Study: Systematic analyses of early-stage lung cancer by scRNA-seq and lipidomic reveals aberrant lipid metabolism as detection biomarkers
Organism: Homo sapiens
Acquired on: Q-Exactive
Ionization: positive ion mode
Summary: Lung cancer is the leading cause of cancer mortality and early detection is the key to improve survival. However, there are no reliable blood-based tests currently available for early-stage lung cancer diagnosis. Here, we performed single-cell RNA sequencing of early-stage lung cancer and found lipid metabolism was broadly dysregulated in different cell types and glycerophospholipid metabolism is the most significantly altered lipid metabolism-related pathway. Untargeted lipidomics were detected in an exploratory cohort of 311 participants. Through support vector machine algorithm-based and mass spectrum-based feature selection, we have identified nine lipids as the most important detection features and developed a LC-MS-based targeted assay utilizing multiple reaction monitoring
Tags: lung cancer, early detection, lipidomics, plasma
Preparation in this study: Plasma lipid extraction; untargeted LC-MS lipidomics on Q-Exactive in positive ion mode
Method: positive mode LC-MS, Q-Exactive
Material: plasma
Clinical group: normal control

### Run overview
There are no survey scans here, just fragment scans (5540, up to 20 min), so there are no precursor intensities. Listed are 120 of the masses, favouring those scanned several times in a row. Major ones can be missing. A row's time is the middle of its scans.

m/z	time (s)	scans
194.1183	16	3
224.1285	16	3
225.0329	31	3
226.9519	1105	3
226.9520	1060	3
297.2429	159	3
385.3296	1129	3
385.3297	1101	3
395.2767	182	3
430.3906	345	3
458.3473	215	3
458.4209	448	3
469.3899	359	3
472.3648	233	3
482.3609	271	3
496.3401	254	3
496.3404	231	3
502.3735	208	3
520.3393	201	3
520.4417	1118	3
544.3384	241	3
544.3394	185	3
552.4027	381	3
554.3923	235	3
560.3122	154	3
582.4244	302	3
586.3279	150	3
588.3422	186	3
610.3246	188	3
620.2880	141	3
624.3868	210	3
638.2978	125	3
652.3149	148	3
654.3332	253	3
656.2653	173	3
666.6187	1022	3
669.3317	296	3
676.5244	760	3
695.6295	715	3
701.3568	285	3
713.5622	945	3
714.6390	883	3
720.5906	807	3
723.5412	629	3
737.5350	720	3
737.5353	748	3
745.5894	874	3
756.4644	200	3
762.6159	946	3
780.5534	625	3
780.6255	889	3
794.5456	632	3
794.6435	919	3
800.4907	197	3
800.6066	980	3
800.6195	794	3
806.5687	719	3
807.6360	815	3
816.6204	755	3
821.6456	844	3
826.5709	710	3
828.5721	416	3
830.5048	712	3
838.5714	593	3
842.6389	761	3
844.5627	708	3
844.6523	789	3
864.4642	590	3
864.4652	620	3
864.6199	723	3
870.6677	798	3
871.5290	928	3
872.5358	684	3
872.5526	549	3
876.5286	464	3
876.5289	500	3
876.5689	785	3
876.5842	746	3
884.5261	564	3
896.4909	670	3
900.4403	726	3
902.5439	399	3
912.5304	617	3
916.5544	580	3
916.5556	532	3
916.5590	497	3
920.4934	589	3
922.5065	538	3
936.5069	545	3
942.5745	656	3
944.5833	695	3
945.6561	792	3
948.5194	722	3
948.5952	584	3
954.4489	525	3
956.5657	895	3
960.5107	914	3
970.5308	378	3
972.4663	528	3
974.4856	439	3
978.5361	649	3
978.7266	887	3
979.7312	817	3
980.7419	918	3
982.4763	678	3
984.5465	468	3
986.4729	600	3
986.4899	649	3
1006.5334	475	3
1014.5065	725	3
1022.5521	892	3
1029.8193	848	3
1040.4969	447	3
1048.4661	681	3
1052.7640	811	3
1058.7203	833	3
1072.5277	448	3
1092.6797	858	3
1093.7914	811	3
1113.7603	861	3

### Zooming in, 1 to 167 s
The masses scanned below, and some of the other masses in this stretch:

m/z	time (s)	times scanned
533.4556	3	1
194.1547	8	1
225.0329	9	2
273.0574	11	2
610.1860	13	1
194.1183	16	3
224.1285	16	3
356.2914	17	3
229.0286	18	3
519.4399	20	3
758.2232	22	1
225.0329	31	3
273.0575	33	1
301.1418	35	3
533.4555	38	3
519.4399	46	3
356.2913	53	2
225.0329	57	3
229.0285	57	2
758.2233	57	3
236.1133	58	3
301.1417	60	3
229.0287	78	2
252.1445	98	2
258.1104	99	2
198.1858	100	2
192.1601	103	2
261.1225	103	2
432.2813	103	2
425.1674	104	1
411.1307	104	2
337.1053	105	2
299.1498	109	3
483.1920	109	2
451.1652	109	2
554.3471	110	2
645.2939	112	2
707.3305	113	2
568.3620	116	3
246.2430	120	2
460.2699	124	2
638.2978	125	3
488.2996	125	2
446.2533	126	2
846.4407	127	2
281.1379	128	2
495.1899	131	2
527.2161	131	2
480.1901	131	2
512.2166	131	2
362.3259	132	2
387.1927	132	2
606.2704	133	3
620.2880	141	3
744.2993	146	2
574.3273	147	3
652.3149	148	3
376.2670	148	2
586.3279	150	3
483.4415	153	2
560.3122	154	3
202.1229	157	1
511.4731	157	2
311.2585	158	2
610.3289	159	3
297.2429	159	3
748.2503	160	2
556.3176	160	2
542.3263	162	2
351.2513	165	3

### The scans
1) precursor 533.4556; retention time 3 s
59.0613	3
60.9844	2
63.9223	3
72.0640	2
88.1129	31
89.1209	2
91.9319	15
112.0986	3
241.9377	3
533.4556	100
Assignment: Composition C32H62NaO4+; not identified further. This ion alone may not settle the call.

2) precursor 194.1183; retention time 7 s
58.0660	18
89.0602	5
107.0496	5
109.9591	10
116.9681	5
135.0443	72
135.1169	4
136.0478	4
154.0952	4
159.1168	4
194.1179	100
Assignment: C11H16NO2+; most likely C11H15NO2 as [M+H]+. No structure assigned.
Assigned peaks: 58.0660: C3H8N+; 107.0496: C7H7O+; 135.0443: C8H7O2+; 135.1169: C10H15+; 194.1179: C11H16NO2+ (precursor)
Ranked candidates for C11H15NO2 [M+H]+: 0.20 Butyl 4-aminobenzoate, CCCCOC(=O)c1ccc(N)cc1; 0.04 pentyl pyridine-4-carboxylate, CCCCCOC(=O)c1ccncc1; 0.76 something else

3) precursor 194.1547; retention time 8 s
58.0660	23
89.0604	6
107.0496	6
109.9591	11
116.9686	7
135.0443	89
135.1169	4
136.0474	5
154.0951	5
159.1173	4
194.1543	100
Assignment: Tentative composition C12H20NO+. This spectrum alone may not be enough to confirm it.

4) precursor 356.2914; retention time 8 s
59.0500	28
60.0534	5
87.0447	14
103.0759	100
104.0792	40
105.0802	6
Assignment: By mass alone: 87.0447 C4H7O2+, 59.0500 C3H7O+. Formula: undetermined. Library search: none.

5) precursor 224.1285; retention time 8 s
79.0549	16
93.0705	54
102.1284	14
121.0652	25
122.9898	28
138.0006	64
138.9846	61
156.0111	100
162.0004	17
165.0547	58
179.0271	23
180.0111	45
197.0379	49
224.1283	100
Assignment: Tentative composition C12H18NO3+. Some main peaks are unassigned, so the spectrum may be mixed.

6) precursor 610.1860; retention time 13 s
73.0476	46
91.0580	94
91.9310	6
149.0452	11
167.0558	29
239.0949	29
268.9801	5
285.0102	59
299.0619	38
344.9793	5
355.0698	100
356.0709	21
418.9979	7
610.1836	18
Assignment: Likely siloxane background ion.

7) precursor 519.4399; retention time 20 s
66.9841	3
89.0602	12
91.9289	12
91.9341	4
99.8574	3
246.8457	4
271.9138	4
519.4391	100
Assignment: Tentative composition C31H60NaO4+. This ion alone may not settle the call.

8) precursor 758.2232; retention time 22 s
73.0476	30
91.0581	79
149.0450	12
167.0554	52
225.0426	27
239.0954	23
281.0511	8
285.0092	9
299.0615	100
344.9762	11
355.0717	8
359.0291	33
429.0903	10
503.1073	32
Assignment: Likely siloxane background ion.

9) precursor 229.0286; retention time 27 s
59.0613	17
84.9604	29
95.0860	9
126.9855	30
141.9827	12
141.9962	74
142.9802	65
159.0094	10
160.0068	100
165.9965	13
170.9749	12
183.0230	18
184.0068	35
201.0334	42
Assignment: Likely metal adduct ion.

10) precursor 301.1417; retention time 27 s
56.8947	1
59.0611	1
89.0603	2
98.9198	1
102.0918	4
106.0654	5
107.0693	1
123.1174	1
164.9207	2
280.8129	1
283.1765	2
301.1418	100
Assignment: By mass alone: 123.1174 C9H15+, 106.0654 C7H8N+, 89.0603 C4H9O2+, 59.0611 C2H7N2+. Formula: undetermined. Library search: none.

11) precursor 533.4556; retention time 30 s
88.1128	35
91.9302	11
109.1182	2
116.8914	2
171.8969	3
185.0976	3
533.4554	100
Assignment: Composition C32H62NaO4+; not identified further. This ion alone may not settle the call.

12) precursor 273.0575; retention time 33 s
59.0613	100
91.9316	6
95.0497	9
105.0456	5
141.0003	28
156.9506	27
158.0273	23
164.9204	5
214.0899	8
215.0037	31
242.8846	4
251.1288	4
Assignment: By mass alone: 59.0613 C2H7N2+. Ranked ion formulas (unconfirmed): C10H14ClN4OS+, score 0.27; C7H17N2O5S2+, score 0.08. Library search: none.

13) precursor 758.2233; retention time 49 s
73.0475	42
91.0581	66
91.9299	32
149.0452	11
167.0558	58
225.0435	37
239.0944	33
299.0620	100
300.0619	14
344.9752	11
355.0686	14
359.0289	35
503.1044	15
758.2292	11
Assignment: Likely siloxane background ion.

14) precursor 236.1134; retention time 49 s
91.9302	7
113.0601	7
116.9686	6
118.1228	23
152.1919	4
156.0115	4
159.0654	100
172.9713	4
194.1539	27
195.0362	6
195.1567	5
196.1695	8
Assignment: Composition C9H18NO6+; not identified further. This scan alone may not settle the call.
Assigned peaks: 113.0601: C6H9O2+; 159.0654: C7H11O4+

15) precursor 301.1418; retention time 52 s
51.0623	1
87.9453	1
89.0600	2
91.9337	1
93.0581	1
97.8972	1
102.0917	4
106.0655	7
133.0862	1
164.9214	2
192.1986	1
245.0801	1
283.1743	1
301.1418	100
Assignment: Mass differences fit C4H8 to 245.0801. By mass alone: 106.0655 C7H8N+, 89.0600 C4H9O2+. Formula: undetermined. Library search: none.

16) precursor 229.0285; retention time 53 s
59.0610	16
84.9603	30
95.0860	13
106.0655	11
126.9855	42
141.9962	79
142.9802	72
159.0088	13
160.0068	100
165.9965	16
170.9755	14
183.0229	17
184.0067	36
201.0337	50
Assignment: Likely metal adduct ion.

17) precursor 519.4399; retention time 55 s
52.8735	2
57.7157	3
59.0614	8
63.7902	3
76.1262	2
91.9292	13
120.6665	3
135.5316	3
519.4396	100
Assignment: Tentative composition C31H60NaO4+. This ion alone may not settle the call.

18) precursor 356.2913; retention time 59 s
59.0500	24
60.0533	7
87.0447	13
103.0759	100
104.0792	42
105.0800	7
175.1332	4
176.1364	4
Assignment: C17H40NO6+; most likely C17H36O6 as [M+NH4]+. No structure assigned. What was isolated is the M+2 isotope of that ion.

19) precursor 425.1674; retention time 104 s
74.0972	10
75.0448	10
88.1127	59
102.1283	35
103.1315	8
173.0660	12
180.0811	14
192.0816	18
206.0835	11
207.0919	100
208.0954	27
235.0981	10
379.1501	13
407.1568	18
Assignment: Mass differences fit H2O to 407.1568. By mass alone: 102.1283 C6H16N+, 88.1127 C5H14N+, 75.0448 C3H7O2+, 74.0972 C4H12N+. Ranked ion formulas (unconfirmed): C18H25N4O8+, score 0.25. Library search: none.

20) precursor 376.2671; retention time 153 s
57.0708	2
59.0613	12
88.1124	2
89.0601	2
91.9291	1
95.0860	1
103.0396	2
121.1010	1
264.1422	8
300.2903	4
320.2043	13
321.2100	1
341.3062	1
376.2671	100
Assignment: Composition C17H39NNaO6+; not identified further. This ion alone may not settle the call.

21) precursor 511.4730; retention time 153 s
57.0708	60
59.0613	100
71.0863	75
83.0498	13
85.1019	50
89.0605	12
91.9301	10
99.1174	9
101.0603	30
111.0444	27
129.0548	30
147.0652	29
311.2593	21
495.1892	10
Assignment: Composition C32H63O4+; not identified further.
Assigned peaks: 57.0708: C4H9+; 71.0863: C5H11+; 83.0498: C5H7O+; 85.1019: C6H13+; 99.1174: C7H15+; 101.0603: C5H9O2+; 111.0444: C6H7O2+; 129.0548: C6H9O3+; 147.0652: C6H11O4+; 311.2593: C19H35O3+

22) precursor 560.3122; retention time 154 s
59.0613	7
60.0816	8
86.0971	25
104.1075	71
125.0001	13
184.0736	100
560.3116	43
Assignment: By mass alone: 104.1075 C5H14NO+, 86.0971 C5H12N+, 60.0816 C3H10N+, 59.0613 C2H7N2+. Formula: undetermined. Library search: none.

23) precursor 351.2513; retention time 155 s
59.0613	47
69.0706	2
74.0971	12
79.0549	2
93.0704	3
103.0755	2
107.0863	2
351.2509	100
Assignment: By mass alone: 93.0704 C7H9+, 74.0971 C4H12N+, 59.0613 C2H7N2+. Formula: undetermined. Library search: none.

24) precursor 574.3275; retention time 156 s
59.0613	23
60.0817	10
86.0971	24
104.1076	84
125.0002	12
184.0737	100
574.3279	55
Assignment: Tentative composition C26H54ClNO8P+. This scan alone may not settle the call.
Assigned peaks: 60.0817: C3H10N+; 86.0971: C5H12N+; 104.1076: C5H14NO+; 574.3279: C26H54ClNO8P+ (precursor)
Ranked candidates for C26H54ClNO8P [M]+: 0.12 CCCCCCCCC(O)C(Cl)CCCCCCCC(=O)OC(CO)CO[P+]([O-])(O)OCC[N+](C)(C)C; 0.88 something else

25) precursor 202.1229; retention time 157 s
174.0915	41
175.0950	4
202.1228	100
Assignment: Tentatively 6-ethoxy-2,4-dimethylquinoline, CCOc1ccc2nc(C)cc(C)c2c1 (C13H15NO, [M+H]+).
Assigned peaks: 174.0915: C11H12NO+; 202.1228: C13H16NO+ (precursor)
Ranked candidates for C13H15NO [M+H]+: 0.67 6-ethoxy-2,4-dimethylquinoline, CCOc1ccc2nc(C)cc(C)c2c1; 0.33 something else

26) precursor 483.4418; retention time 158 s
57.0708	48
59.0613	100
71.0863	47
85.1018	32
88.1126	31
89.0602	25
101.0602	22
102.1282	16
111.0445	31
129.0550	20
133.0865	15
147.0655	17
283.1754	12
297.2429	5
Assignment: C30H59O4+; most likely C30H58O4 as [M+H]+. No structure assigned. This scan alone may not settle the call.
Assigned peaks: 57.0708: C4H9+; 71.0863: C5H11+; 85.1018: C6H13+; 101.0602: C5H9O2+; 111.0445: C6H7O2+; 129.0550: C6H9O3+; 147.0655: C6H11O4+; 297.2429: C18H33O3+

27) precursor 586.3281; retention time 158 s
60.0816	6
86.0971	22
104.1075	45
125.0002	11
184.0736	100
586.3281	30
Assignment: By mass alone: 104.1075 C5H14NO+, 86.0971 C5H12N+, 60.0816 C3H10N+. Formula: undetermined. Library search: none.

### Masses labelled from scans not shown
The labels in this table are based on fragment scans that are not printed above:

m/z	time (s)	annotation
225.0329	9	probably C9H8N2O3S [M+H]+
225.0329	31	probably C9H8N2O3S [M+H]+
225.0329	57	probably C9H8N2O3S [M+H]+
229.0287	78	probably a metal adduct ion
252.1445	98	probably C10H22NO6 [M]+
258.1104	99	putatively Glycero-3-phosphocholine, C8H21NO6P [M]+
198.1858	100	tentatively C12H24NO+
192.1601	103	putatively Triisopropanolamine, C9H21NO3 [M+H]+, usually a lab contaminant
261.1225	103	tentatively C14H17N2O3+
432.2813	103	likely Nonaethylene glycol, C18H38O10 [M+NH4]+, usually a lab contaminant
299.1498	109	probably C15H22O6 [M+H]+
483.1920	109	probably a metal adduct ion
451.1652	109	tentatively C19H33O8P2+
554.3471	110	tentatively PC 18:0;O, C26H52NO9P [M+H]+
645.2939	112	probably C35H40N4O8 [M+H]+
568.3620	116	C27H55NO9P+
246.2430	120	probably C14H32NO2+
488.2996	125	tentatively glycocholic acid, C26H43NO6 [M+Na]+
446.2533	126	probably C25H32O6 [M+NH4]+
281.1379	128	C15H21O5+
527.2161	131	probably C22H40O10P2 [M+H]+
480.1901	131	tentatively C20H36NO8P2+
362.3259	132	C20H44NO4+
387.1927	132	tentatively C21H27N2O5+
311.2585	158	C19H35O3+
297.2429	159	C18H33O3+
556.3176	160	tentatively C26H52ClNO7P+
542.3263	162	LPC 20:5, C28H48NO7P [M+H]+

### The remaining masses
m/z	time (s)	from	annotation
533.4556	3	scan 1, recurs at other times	probably C32H62NaO4+ (perhaps background, or a peak's tail)
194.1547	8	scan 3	tentatively C12H20NO+
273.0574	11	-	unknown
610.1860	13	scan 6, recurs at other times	probably a siloxane background ion (perhaps background, or a peak's tail)
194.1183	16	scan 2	probably C11H15NO2 [M+H]+
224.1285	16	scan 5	tentatively C12H18NO3+ (the spectrum may be mixed)
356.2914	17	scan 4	unknown
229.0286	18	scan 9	probably a metal adduct ion
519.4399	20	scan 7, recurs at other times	tentatively C31H60NaO4+ (perhaps background, or a peak's tail)
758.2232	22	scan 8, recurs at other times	probably a siloxane background ion (perhaps background, or a peak's tail)
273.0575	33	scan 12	unknown
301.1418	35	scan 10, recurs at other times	unknown (perhaps background, or a peak's tail)
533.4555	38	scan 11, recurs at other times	probably C32H62NaO4+ (perhaps background, or a peak's tail)
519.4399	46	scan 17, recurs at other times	tentatively C31H60NaO4+ (perhaps background, or a peak's tail)
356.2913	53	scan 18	perhaps an isotope peak of C17H40NO6+
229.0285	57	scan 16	probably a metal adduct ion
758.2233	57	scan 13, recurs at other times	probably a siloxane background ion (perhaps background, or a peak's tail)
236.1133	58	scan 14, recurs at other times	probably C9H18NO6+ (perhaps background, or a peak's tail)
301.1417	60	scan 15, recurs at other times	unknown (perhaps background, or a peak's tail)
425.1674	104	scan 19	unknown
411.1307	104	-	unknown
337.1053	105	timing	probably [M+K]+ of the molecule that gives 299.1498 (C15H22O6)
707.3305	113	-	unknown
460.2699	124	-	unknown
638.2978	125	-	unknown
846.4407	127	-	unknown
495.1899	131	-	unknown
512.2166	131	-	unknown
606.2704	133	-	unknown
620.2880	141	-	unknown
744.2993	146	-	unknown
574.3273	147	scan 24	tentatively C26H54ClNO8P+
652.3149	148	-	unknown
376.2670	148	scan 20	probably C17H39NNaO6+
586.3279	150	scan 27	unknown
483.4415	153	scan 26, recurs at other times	probably C30H58O4 [M+H]+ (perhaps background, or a peak's tail)
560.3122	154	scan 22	unknown
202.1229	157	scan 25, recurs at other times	tentatively 6-ethoxy-2,4-dimethylquinoline, C13H15NO [M+H]+ (perhaps background, or a peak's tail)
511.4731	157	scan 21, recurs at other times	C32H63O4+ (perhaps background, or a peak's tail)
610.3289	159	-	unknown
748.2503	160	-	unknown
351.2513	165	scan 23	unknown

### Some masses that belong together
- At 109 s, 2 masses probably come from one molecule, C15H22O6: 299.1498 [M+H]+ and 337.1053 [M+K]+.